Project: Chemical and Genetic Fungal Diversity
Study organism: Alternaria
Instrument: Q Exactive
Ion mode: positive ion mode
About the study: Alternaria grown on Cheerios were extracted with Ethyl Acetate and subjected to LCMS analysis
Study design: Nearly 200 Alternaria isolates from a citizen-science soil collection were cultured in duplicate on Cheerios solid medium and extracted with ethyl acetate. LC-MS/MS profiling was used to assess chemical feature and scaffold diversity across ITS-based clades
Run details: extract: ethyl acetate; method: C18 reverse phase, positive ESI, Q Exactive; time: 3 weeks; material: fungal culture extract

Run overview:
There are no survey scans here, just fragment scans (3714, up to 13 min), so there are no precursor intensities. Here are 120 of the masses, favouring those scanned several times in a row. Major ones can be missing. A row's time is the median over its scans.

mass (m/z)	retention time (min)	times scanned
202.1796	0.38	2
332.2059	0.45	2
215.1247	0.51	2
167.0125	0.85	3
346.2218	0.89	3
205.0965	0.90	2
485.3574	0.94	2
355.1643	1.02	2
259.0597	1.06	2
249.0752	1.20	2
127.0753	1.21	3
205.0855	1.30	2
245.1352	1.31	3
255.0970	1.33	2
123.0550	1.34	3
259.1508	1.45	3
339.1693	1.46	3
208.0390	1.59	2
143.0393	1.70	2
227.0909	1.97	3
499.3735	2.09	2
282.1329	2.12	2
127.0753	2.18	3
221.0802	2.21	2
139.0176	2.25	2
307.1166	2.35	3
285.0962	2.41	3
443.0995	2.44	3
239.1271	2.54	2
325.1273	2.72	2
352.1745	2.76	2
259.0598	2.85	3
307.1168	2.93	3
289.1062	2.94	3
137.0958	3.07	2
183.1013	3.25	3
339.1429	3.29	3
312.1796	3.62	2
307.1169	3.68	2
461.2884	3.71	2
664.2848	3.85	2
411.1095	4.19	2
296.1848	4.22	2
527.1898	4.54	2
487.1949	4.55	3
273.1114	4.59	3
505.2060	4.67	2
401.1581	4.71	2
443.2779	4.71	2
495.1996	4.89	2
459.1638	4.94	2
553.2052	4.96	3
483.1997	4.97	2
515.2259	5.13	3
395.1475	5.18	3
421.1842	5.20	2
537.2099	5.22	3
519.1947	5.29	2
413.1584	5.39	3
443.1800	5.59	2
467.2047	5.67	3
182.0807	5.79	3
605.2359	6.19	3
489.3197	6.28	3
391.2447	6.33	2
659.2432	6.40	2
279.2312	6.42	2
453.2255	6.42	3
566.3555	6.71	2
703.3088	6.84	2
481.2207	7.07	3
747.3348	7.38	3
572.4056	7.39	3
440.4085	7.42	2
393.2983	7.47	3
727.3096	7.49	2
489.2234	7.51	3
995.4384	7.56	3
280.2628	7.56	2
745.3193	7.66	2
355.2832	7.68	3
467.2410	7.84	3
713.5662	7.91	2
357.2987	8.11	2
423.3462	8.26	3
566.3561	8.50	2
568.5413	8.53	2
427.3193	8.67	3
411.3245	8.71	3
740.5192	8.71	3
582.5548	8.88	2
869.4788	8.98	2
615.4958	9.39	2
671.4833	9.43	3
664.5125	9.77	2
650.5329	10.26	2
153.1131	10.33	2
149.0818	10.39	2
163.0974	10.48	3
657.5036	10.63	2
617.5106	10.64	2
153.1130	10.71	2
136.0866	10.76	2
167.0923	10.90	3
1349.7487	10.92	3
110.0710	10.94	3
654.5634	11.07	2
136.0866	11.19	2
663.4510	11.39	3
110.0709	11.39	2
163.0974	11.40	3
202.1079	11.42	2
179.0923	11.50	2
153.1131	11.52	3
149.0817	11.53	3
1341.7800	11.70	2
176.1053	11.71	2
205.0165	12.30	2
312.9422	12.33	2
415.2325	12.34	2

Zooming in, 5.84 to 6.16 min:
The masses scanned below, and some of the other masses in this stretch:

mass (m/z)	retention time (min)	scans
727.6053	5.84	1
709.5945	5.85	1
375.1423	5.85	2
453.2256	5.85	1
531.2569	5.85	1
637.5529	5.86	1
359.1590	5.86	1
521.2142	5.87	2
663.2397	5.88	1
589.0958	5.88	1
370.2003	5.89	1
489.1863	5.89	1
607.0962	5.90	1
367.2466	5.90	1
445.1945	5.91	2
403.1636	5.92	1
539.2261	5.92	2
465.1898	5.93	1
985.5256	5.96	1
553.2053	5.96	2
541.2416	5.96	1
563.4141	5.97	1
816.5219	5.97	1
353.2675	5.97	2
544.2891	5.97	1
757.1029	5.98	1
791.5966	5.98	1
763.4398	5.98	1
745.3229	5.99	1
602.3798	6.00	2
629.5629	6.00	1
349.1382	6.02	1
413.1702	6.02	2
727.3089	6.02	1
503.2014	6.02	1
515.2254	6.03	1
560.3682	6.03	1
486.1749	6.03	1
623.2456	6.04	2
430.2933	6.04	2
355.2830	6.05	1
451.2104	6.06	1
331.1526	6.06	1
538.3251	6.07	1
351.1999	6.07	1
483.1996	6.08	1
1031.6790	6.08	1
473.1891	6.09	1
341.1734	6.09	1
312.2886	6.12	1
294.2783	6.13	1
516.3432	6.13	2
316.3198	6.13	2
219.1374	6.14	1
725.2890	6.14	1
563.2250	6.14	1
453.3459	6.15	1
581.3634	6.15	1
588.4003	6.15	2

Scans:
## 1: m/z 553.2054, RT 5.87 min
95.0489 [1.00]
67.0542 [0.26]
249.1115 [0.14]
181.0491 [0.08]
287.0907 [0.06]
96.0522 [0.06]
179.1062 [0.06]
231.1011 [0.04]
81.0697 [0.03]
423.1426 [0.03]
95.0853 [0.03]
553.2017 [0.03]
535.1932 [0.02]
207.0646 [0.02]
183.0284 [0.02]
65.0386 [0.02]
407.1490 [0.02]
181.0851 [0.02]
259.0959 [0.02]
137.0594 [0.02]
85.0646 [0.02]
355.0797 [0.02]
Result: Likely formula C30H32O10 ([M+H]+, ion C30H33O10+). Confidence 0.84.
Peak assignments: m/z 553.2017 precursor | m/z 287.0907 C16H15O5+ | m/z 249.1115 C14H17O4+ | m/z 181.0491 C9H9O4+ | m/z 179.1062 C11H15O2+ | m/z 95.0489 C6H7O+ | m/z 67.0542 C5H7+

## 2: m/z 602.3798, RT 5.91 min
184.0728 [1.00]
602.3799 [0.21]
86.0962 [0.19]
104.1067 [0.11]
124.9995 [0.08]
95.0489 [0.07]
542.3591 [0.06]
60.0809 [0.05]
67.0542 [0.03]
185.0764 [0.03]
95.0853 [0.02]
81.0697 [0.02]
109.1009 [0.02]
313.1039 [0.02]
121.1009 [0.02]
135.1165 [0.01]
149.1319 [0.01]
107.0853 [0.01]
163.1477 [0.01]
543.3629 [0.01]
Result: Likely formula C31H56NO8P ([M+H]+, ion C31H57NO8P+). Confidence 0.95. Class: Glycerophospholipids.
Peak assignments: m/z 602.3799 precursor | m/z 542.3591 C29H53NO6P+ | m/z 184.0728 C5H15NO4P+ | m/z 124.9995 C2H6O4P+ | m/z 104.1067 C5H14NO+ | m/z 95.0489 C6H7O+ | m/z 86.0962 C5H12N+ | m/z 60.0809 C3H10N+

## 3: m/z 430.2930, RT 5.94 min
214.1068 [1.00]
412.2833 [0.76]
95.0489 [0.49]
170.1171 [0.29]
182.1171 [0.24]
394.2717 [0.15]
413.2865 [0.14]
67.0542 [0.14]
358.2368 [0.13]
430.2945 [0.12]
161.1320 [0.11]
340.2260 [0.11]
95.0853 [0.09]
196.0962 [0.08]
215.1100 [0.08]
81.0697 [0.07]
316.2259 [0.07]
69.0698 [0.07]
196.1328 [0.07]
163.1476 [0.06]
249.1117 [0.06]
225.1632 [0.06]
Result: Level 3: C26H39NO4 | [M+H]+ | CCC(C)c1c(O)c(C(=O)C2C3C(C)CC(C)CC3C=CC2C2(C)OC2C)c(O)n1C or isomer.
Peak assignments: m/z 430.2945 precursor | m/z 412.2833 C26H38NO3+ | m/z 394.2717 C26H36NO2+ | m/z 358.2368 C22H32NO3+ | m/z 340.2260 C22H30NO2+ | m/z 316.2259 C20H30NO2+ | m/z 225.1632 C17H21+ | m/z 214.1068 C10H16NO4+ | m/z 196.1328 C11H18NO2+ | m/z 196.0962 C10H14NO3+ | m/z 182.1171 C10H16NO2+ | m/z 170.1171 C9H16NO2+ | m/z 163.1476 C12H19+ | m/z 161.1320 C12H17+ | m/z 95.0853 C7H11+ | m/z 81.0697 C6H9+ | m/z 69.0698 C5H9+

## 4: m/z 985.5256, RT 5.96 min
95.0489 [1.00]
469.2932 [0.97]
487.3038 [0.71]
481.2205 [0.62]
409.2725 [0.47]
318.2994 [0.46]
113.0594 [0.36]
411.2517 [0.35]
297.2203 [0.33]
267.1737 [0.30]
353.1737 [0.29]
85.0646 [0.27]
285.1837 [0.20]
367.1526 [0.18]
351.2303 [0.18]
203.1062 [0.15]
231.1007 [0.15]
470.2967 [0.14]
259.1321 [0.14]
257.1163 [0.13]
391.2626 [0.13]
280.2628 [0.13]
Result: By mass alone: 113.0594 C6H9O2+, 95.0489 C6H7O+, 85.0646 C5H9O+.

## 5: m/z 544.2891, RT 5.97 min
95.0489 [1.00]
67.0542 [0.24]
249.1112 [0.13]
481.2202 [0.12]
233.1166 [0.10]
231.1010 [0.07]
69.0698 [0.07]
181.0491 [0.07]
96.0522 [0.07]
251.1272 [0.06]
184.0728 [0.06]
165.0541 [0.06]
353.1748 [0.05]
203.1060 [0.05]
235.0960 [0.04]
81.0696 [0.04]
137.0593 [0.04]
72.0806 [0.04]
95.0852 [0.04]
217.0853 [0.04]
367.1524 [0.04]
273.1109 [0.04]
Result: Ion formula C30H42NO8+; adduct and structure open. Confidence 0.98.
Peak assignments: m/z 481.2202 C28H33O7+ | m/z 353.1748 C22H25O4+ | m/z 251.1272 C14H19O4+ | m/z 249.1112 C14H17O4+ | m/z 235.0960 C13H15O4+ | m/z 233.1166 C14H17O3+ | m/z 231.1010 C14H15O3+ | m/z 203.1060 C13H15O2+ | m/z 181.0491 C9H9O4+ | m/z 165.0541 C9H9O3+ | m/z 137.0593 C8H9O2+ | m/z 95.0852 C7H11+ | m/z 95.0489 C6H7O+ | m/z 81.0696 C6H9+ | m/z 69.0698 C5H9+ | m/z 67.0542 C5H7+

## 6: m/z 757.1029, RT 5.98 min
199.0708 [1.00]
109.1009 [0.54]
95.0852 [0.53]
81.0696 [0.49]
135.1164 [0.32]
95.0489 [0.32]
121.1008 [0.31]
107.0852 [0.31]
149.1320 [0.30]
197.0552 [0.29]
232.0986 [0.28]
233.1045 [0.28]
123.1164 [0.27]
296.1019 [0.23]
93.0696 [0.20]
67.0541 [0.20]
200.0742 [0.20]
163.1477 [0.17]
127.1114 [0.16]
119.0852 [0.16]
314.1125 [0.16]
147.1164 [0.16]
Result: By mass alone: 163.1477 C12H19+, 149.1320 C11H17+, 147.1164 C11H15+, 135.1164 C10H15+, 127.1114 C8H15O+, 123.1164 C9H15+, 121.1008 C9H13+, 119.0852 C9H11+, 109.1009 C8H13+, 107.0852 C8H11+, 95.0852 C7H11+, 95.0489 C6H7O+, 93.0696 C7H9+, 81.0696 C6H9+, 67.0541 C5H7+.

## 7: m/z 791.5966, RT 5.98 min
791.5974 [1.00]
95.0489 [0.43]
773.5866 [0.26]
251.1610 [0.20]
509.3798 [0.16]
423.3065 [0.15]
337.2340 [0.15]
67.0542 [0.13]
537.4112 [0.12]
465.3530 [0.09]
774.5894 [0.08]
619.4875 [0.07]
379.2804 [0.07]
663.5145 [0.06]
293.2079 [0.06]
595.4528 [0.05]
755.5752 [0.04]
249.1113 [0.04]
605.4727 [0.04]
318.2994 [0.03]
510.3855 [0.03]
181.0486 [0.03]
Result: Precursor loses H2O to 773.5866, 2 H2O to 755.5752. By mass alone: 95.0489 C6H7O+, 67.0542 C5H7+.

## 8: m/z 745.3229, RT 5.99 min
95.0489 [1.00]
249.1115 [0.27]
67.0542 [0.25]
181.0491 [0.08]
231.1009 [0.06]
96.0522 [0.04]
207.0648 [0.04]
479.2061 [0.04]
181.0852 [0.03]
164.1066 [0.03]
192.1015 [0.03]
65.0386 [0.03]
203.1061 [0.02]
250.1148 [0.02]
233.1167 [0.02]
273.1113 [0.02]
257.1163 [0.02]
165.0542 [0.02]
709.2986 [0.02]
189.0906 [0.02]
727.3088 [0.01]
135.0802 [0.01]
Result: Likely formula C42H48O12 ([M+H]+, ion C42H49O12+). Confidence 0.80.
Peak assignments: m/z 479.2061 C28H31O7+ | m/z 249.1115 C14H17O4+ | m/z 231.1009 C14H15O3+ | m/z 207.0648 C11H11O4+ | m/z 181.0491 C9H9O4+ | m/z 95.0489 C6H7O+ | m/z 67.0542 C5H7+
Possible structures for C42H48O12 [M+H]+ (probability): 0.12 CC=CC=CC(O)=C1C(=O)C2(C)C(=O)C(C)(O)C1C(C(=O)C1=C(O)C3(C)C4C(=C(O)C=CC=CC)C(O)=C(C)C(=O)C4(C)OC3(O)C(C)C1=O)C2C=CC (in silico) | 0.03 CC=CC=CC(O)=C1C(=O)C2(C)C(=O)C(C)(O)C1C(C(=O)C1=C(O)C3(C)C(OC4(C)C(O)=C(C)C(=O)C(=C(O)C=CC=CC)C43)C(C)(O)C1=O)C2C=CC (in silico) | 0.85 something else

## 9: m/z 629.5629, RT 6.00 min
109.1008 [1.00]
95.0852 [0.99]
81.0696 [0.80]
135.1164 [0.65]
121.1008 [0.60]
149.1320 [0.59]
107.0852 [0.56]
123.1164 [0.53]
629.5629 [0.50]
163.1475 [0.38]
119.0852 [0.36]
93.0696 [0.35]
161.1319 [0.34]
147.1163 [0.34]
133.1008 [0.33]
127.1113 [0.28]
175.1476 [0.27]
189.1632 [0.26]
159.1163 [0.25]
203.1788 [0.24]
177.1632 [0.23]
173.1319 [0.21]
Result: Ranked ion formulas (unconfirmed): C45H73O+, score 0.85. If right, neutral C45H72O, [M+H]+. If C45H73O+: fragment formulas: 203.1788 C15H23+, 189.1632 C14H21+, 177.1632 C13H21+, 175.1476 C13H19+, 173.1319 C13H17+, 163.1475 C12H19+, 161.1319 C12H17+, 159.1163 C12H15+, 149.1320 C11H17+, 147.1163 C11H15+, 135.1164 C10H15+, 133.1008 C10H13+, 127.1113 C8H15O+, 123.1164 C9H15+, 121.1008 C9H13+, 119.0852 C9H11+, 109.1008 C8H13+, 107.0852 C8H11+, 95.0852 C7H11+, 93.0696 C7H9+, 81.0696 C6H9+.

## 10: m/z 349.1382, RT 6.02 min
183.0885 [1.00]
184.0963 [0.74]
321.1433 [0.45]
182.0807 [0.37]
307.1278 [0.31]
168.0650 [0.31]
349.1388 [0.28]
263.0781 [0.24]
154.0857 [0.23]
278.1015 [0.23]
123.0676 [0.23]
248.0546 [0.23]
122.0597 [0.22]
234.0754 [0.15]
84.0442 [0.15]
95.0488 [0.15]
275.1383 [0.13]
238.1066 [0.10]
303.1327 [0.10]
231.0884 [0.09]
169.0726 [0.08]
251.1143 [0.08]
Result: Ion formula C17H21N2O6+; adduct and structure open. Confidence 0.98.
Peak assignments: m/z 349.1388 precursor | m/z 321.1433 C16H21N2O5+ | m/z 307.1278 C15H19N2O5+ | m/z 303.1327 C16H19N2O4+ | m/z 278.1015 C14H16NO5+ | m/z 275.1383 C15H19N2O3+ | m/z 263.0781 C13H13NO5+• | m/z 248.0546 C12H10NO5+ | m/z 238.1066 C12H16NO4+ | m/z 234.0754 C12H12NO4+ | m/z 184.0963 C9H14NO3+ | m/z 183.0885 C9H13NO3+• | m/z 182.0807 C9H12NO3+ | m/z 168.0650 C8H10NO3+ | m/z 154.0857 C8H12NO2+ | m/z 123.0676 C7H9NO+• | m/z 122.0597 C7H8NO+ | m/z 95.0488 C6H7O+ | m/z 84.0442 C4H6NO+

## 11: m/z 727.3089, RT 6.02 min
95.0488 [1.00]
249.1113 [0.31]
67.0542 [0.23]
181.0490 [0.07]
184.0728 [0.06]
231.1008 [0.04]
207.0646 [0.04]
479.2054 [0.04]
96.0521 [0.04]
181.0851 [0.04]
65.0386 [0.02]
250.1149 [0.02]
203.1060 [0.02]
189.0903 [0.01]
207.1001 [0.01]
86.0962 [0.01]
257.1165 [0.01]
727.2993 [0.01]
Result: Best ion formula, uncertain: C42H47O11+. Confidence 0.67.
Peak assignments: m/z 479.2054 C28H31O7+ | m/z 249.1113 C14H17O4+ | m/z 231.1008 C14H15O3+ | m/z 207.0646 C11H11O4+ | m/z 181.0490 C9H9O4+ | m/z 95.0488 C6H7O+ | m/z 67.0542 C5H7+

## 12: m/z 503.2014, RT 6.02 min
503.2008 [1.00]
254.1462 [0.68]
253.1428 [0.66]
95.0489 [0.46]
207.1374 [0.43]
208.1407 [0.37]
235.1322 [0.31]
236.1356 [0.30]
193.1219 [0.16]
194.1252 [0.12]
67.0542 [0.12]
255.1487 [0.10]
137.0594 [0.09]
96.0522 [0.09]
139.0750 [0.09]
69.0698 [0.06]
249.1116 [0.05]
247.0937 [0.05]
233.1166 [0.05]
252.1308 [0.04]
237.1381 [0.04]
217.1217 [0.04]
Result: Best ion formula, uncertain: C25H31N2O9+. This ion alone may not settle the call. Confidence 0.89.
Peak assignments: m/z 503.2008 precursor | m/z 253.1428 C14H21O4+ | m/z 249.1116 C14H17O4+ | m/z 235.1322 C14H19O3+ | m/z 233.1166 C14H17O3+ | m/z 217.1217 C14H17O2+ | m/z 207.1374 C13H19O2+ | m/z 193.1219 C12H17O2+ | m/z 139.0750 C8H11O2+ | m/z 137.0594 C8H9O2+ | m/z 95.0489 C6H7O+ | m/z 69.0698 C5H9+ | m/z 67.0542 C5H7+

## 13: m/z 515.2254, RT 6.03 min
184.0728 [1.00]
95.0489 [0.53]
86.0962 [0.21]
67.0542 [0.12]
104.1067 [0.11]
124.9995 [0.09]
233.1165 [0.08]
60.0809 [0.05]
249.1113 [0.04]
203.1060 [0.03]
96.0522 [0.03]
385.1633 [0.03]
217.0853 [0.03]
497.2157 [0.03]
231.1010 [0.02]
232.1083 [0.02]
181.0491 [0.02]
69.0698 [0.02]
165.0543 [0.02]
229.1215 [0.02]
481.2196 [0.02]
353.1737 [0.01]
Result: By mass alone: 104.1067 C5H14NO+, 95.0489 C6H7O+, 86.0962 C5H12N+, 67.0542 C5H7+.

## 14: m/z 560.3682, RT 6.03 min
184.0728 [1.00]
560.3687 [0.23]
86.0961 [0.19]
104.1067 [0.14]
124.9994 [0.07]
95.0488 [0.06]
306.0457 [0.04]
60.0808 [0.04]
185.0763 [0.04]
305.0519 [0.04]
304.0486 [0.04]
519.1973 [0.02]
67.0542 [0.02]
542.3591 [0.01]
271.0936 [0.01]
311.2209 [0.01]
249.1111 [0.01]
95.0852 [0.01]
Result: LPC 21:3, C29H54NO7P, [M+H]+; lysophosphatidylcholine by its class-specific fragments.
Peak assignments: m/z 560.3687 precursor | m/z 184.0728 C5H15NO4P+ | m/z 124.9994 C2H6O4P+ | m/z 104.1067 C5H14NO+ | m/z 95.0488 C6H7O+ | m/z 86.0961 C5H12N+ | m/z 60.0808 C3H10N+

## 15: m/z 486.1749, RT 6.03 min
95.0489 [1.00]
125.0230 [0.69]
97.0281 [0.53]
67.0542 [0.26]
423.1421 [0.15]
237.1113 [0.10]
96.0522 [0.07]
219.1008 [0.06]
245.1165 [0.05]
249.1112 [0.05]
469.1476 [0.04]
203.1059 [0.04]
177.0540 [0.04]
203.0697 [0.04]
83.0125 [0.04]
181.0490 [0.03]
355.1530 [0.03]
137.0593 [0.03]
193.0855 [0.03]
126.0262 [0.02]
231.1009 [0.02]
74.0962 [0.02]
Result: Likely formula C25H24O9 ([M+NH4]+, ion C25H28NO9+). Confidence 0.98.
Peak assignments: m/z 469.1476 C25H25O9+ | m/z 423.1421 C24H23O7+ | m/z 249.1112 C14H17O4+ | m/z 245.1165 C15H17O3+ | m/z 237.1113 C13H17O4+ | m/z 219.1008 C13H15O3+ | m/z 203.1059 C13H15O2+ | m/z 125.0230 C6H5O3+ | m/z 97.0281 C5H5O2+ | m/z 95.0489 C6H7O+ | m/z 67.0542 C5H7+

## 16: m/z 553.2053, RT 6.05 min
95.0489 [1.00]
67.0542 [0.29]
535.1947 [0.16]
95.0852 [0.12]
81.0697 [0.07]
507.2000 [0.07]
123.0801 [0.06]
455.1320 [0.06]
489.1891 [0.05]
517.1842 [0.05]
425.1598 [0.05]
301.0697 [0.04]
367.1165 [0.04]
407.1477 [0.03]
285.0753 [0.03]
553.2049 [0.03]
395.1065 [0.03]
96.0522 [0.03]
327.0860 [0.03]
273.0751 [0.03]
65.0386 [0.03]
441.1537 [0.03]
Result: Ion formula C30H33O10+; adduct and structure open. Confidence 0.99.
Peak assignments: m/z 553.2049 precursor | m/z 535.1947 C30H31O9+ | m/z 517.1842 C30H29O8+ | m/z 507.2000 C29H31O8+ | m/z 489.1891 C29H29O7+ | m/z 455.1320 C24H23O9+ | m/z 425.1598 C24H25O7+ | m/z 367.1165 C21H19O6+ | m/z 301.0697 C16H13O6+ | m/z 123.0801 C8H11O+ | m/z 95.0852 C7H11+ | m/z 95.0489 C6H7O+ | m/z 81.0697 C6H9+ | m/z 67.0542 C5H7+

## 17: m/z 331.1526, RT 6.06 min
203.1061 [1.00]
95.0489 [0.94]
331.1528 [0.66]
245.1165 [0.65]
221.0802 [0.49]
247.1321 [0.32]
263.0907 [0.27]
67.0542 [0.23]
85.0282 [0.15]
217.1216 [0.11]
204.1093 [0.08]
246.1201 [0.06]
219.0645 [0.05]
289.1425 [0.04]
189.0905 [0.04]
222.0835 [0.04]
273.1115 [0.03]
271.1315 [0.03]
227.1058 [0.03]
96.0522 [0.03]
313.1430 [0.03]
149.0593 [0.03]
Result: Ion formula C19H23O5+; adduct and structure open. Confidence 1.00.
Peak assignments: m/z 331.1528 precursor | m/z 263.0907 C14H15O5+ | m/z 247.1321 C15H19O3+ | m/z 245.1165 C15H17O3+ | m/z 221.0802 C12H13O4+ | m/z 219.0645 C12H11O4+ | m/z 217.1216 C14H17O2+ | m/z 203.1061 C13H15O2+ | m/z 95.0489 C6H7O+ | m/z 85.0282 C4H5O2+ | m/z 67.0542 C5H7+

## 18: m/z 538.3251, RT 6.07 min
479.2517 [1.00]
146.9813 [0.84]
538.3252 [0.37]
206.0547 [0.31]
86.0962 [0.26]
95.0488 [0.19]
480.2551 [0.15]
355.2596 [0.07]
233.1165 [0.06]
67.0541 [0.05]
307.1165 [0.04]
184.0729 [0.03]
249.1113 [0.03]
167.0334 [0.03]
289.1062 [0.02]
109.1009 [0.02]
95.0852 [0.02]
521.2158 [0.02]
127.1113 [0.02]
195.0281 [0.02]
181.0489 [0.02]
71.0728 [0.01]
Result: Best ion formula, uncertain: C27H50NNaO6P+. This ion alone may not settle the call. Confidence 0.81.
Peak assignments: m/z 538.3252 precursor | m/z 479.2517 C24H41NaO6P+ | m/z 233.1165 C14H17O3+ | m/z 206.0547 C5H14NNaO4P+ | m/z 146.9813 C2H5NaO4P+ | m/z 95.0488 C6H7O+ | m/z 86.0962 C5H12N+ | m/z 67.0541 C5H7+

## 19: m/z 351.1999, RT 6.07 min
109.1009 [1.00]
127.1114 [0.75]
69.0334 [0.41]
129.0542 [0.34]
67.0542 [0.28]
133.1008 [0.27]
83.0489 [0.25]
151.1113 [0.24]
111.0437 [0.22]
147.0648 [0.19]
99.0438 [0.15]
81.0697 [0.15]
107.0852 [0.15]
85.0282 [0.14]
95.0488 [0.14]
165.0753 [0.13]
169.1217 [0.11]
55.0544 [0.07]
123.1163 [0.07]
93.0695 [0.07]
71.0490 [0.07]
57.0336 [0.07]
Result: Likely formula C16H30O8 ([M+H]+, ion C16H31O8+). Confidence 0.78.
Peak assignments: m/z 169.1217 C10H17O2+ | m/z 165.0753 C6H13O5+ | m/z 151.1113 C10H15O+ | m/z 147.0648 C6H11O4+ | m/z 133.1008 C10H13+ | m/z 129.0542 C6H9O3+ | m/z 127.1114 C8H15O+ | m/z 123.1163 C9H15+ | m/z 111.0437 C6H7O2+ | m/z 109.1009 C8H13+ | m/z 107.0852 C8H11+ | m/z 99.0438 C5H7O2+ | m/z 95.0488 C6H7O+ | m/z 93.0695 C7H9+ | m/z 85.0282 C4H5O2+ | m/z 83.0489 C5H7O+ | m/z 81.0697 C6H9+ | m/z 71.0490 C4H7O+ | m/z 69.0334 C4H5O+ | m/z 67.0542 C5H7+ | m/z 57.0336 C3H5O+ | m/z 55.0544 C4H7+

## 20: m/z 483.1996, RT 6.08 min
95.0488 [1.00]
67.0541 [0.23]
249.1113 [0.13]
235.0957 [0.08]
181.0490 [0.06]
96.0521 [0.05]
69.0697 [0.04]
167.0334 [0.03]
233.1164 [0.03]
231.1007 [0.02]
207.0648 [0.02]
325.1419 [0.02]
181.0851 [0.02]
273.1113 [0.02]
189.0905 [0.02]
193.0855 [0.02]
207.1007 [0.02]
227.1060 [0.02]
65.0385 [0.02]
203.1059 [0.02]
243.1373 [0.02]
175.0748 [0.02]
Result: Ion formula C27H31O8+; adduct and structure open. Confidence 0.98.
Peak assignments: m/z 249.1113 C14H17O4+ | m/z 235.0957 C13H15O4+ | m/z 181.0490 C9H9O4+ | m/z 95.0488 C6H7O+ | m/z 67.0541 C5H7+

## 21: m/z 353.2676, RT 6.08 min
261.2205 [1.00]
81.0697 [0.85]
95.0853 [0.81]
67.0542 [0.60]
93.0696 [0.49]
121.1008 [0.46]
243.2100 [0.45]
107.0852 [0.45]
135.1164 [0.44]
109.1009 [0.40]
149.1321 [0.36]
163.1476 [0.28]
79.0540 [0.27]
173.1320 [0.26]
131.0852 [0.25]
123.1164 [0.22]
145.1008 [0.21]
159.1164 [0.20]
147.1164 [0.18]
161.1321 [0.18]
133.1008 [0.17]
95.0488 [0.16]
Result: [M+H]+ of MG 18:3, C21H36O4. Confidence 0.93.
Peak assignments: m/z 261.2205 C18H29O+ | m/z 243.2100 C18H27+ | m/z 173.1320 C13H17+ | m/z 163.1476 C12H19+ | m/z 161.1321 C12H17+ | m/z 159.1164 C12H15+ | m/z 149.1321 C11H17+ | m/z 147.1164 C11H15+ | m/z 145.1008 C11H13+ | m/z 135.1164 C10H15+ | m/z 133.1008 C10H13+ | m/z 131.0852 C10H11+ | m/z 123.1164 C9H15+ | m/z 121.1008 C9H13+ | m/z 109.1009 C8H13+ | m/z 107.0852 C8H11+ | m/z 95.0853 C7H11+ | m/z 95.0488 C6H7O+ | m/z 93.0696 C7H9+ | m/z 81.0697 C6H9+ | m/z 79.0540 C6H7+ | m/z 67.0542 C5H7+

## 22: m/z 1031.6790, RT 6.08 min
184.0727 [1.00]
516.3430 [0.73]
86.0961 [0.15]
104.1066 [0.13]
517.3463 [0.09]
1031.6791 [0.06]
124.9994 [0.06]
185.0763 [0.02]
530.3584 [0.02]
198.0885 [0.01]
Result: Possibly a dimer of the ion at 516.3430. By mass alone: 104.1066 C5H14NO+, 86.0961 C5H12N+.

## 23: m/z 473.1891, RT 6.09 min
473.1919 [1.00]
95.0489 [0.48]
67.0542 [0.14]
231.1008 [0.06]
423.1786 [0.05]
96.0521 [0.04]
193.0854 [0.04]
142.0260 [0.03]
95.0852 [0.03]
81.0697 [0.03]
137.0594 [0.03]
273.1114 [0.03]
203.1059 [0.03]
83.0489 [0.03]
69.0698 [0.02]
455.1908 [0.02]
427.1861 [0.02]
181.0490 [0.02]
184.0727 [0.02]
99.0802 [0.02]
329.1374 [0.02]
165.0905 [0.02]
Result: By mass alone: 95.0852 C7H11+, 95.0489 C6H7O+, 83.0489 C5H7O+, 81.0697 C6H9+, 67.0542 C5H7+. Ranked ion formulas (unconfirmed): C24H29N2O8+, score 0.24.

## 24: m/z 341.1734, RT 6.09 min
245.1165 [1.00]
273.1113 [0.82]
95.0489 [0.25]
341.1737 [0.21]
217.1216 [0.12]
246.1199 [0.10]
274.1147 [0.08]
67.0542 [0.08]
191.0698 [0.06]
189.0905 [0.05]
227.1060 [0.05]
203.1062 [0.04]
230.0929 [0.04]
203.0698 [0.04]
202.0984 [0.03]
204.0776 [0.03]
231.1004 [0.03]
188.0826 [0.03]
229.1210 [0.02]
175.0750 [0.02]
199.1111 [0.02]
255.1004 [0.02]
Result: Best ion formula, uncertain: C21H25O4+. Confidence 0.75.
Peak assignments: m/z 341.1737 precursor | m/z 273.1113 C16H17O4+ | m/z 245.1165 C15H17O3+ | m/z 227.1060 C15H15O2+ | m/z 217.1216 C14H17O2+ | m/z 203.1062 C13H15O2+ | m/z 191.0698 C11H11O3+ | m/z 189.0905 C12H13O2+ | m/z 95.0489 C6H7O+ | m/z 67.0542 C5H7+

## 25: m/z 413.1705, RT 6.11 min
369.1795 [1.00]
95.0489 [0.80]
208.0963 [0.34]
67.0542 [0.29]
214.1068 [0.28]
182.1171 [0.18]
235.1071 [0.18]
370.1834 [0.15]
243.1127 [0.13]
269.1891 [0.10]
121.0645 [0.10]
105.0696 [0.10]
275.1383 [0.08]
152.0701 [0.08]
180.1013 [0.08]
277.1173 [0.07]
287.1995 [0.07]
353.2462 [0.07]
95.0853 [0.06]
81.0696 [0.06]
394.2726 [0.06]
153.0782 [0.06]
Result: Best ion formula, uncertain: C22H25N2O6+. This scan alone may not settle the call. Confidence 0.72.
Peak assignments: m/z 369.1795 C21H25N2O4+ | m/z 277.1173 C14H17N2O4+ | m/z 275.1383 C15H19N2O3+ | m/z 269.1891 C19H25O+ | m/z 243.1127 C14H15N2O2+ | m/z 235.1071 C12H15N2O3+ | m/z 214.1068 C10H16NO4+ | m/z 208.0963 C11H14NO3+ | m/z 182.1171 C10H16NO2+ | m/z 180.1013 C10H14NO2+ | m/z 152.0701 C8H10NO2+ | m/z 121.0645 C8H9O+ | m/z 105.0696 C8H9+ | m/z 95.0853 C7H11+ | m/z 95.0489 C6H7O+ | m/z 81.0696 C6H9+ | m/z 67.0542 C5H7+

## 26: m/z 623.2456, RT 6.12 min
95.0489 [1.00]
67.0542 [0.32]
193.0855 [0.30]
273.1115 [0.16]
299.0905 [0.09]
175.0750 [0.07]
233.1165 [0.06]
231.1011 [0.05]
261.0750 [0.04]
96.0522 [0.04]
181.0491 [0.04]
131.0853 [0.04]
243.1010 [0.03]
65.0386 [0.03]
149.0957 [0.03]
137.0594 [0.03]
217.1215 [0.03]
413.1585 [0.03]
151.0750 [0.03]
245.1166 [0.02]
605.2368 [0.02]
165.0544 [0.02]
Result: Best ion formula, uncertain: C34H39O11+. This ion alone may not settle the call. Confidence 0.62.
Peak assignments: m/z 299.0905 C17H15O5+ | m/z 273.1115 C16H17O4+ | m/z 233.1165 C14H17O3+ | m/z 231.1011 C14H15O3+ | m/z 193.0855 C11H13O3+ | m/z 175.0750 C11H11O2+ | m/z 95.0489 C6H7O+ | m/z 67.0542 C5H7+

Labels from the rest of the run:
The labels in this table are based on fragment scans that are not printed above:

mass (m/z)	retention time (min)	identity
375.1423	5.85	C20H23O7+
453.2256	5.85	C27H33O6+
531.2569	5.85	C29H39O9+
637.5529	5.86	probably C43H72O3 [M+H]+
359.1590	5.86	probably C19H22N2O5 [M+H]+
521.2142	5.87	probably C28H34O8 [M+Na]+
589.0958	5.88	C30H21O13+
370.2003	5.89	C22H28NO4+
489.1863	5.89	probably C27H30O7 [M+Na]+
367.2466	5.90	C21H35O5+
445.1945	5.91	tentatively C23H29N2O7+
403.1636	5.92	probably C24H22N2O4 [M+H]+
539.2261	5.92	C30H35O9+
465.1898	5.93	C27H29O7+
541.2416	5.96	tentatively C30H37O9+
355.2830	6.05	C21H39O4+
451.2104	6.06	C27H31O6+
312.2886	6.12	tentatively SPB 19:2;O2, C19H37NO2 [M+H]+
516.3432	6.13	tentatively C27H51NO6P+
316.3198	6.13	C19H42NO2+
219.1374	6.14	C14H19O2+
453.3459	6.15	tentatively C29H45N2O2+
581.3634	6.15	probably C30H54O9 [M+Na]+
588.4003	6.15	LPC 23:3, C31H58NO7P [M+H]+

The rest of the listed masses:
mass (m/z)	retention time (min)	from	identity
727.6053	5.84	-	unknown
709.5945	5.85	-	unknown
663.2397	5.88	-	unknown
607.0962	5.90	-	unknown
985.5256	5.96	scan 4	unknown
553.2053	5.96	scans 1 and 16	probably C30H32O10 [M+H]+
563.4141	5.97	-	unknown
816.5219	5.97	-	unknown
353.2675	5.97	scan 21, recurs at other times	MG 18:3, C21H36O4 [M+H]+ (perhaps background, or a peak's tail)
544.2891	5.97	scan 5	C30H42NO8+
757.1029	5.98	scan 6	unknown
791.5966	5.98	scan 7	unknown
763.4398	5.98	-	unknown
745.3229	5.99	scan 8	probably C42H48O12 [M+H]+
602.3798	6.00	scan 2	probably C31H56NO8P [M+H]+
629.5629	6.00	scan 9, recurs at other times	unknown (perhaps background, or a peak's tail)
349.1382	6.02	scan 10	C17H21N2O6+
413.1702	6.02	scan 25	tentatively C22H25N2O6+
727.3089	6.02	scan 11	tentatively C42H47O11+
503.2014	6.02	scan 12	tentatively C25H31N2O9+
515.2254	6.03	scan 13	unknown
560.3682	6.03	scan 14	LPC 21:3, C29H54NO7P [M+H]+
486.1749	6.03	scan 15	probably C25H24O9 [M+NH4]+
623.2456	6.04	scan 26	tentatively C34H39O11+
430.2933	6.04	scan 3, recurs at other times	tentatively CCC(C)c1c(O)c(C(=O)C2C3C(C)CC(C)CC3C=CC2C2(C)OC2C)c(O)n1C or an isomer, C26H39NO4 [M+H]+ (perhaps background, or a peak's tail)
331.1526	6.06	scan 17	C19H23O5+
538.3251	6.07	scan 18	tentatively C27H50NNaO6P+
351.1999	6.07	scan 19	probably C16H30O8 [M+H]+
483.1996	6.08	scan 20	C27H31O8+
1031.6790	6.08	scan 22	unknown
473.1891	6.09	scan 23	unknown
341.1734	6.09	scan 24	tentatively C21H25O4+
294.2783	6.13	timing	probably [M+H-H2O]+ of the molecule that gives 312.2886 (tentatively SPB 19:2;O2)
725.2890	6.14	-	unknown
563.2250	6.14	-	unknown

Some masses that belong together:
- At 6.12 min, 2 masses probably come from one molecule, tentatively SPB 19:2;O2 (C19H37NO2): 312.2886 [M+H]+ and 294.2783 [M+H-H2O]+.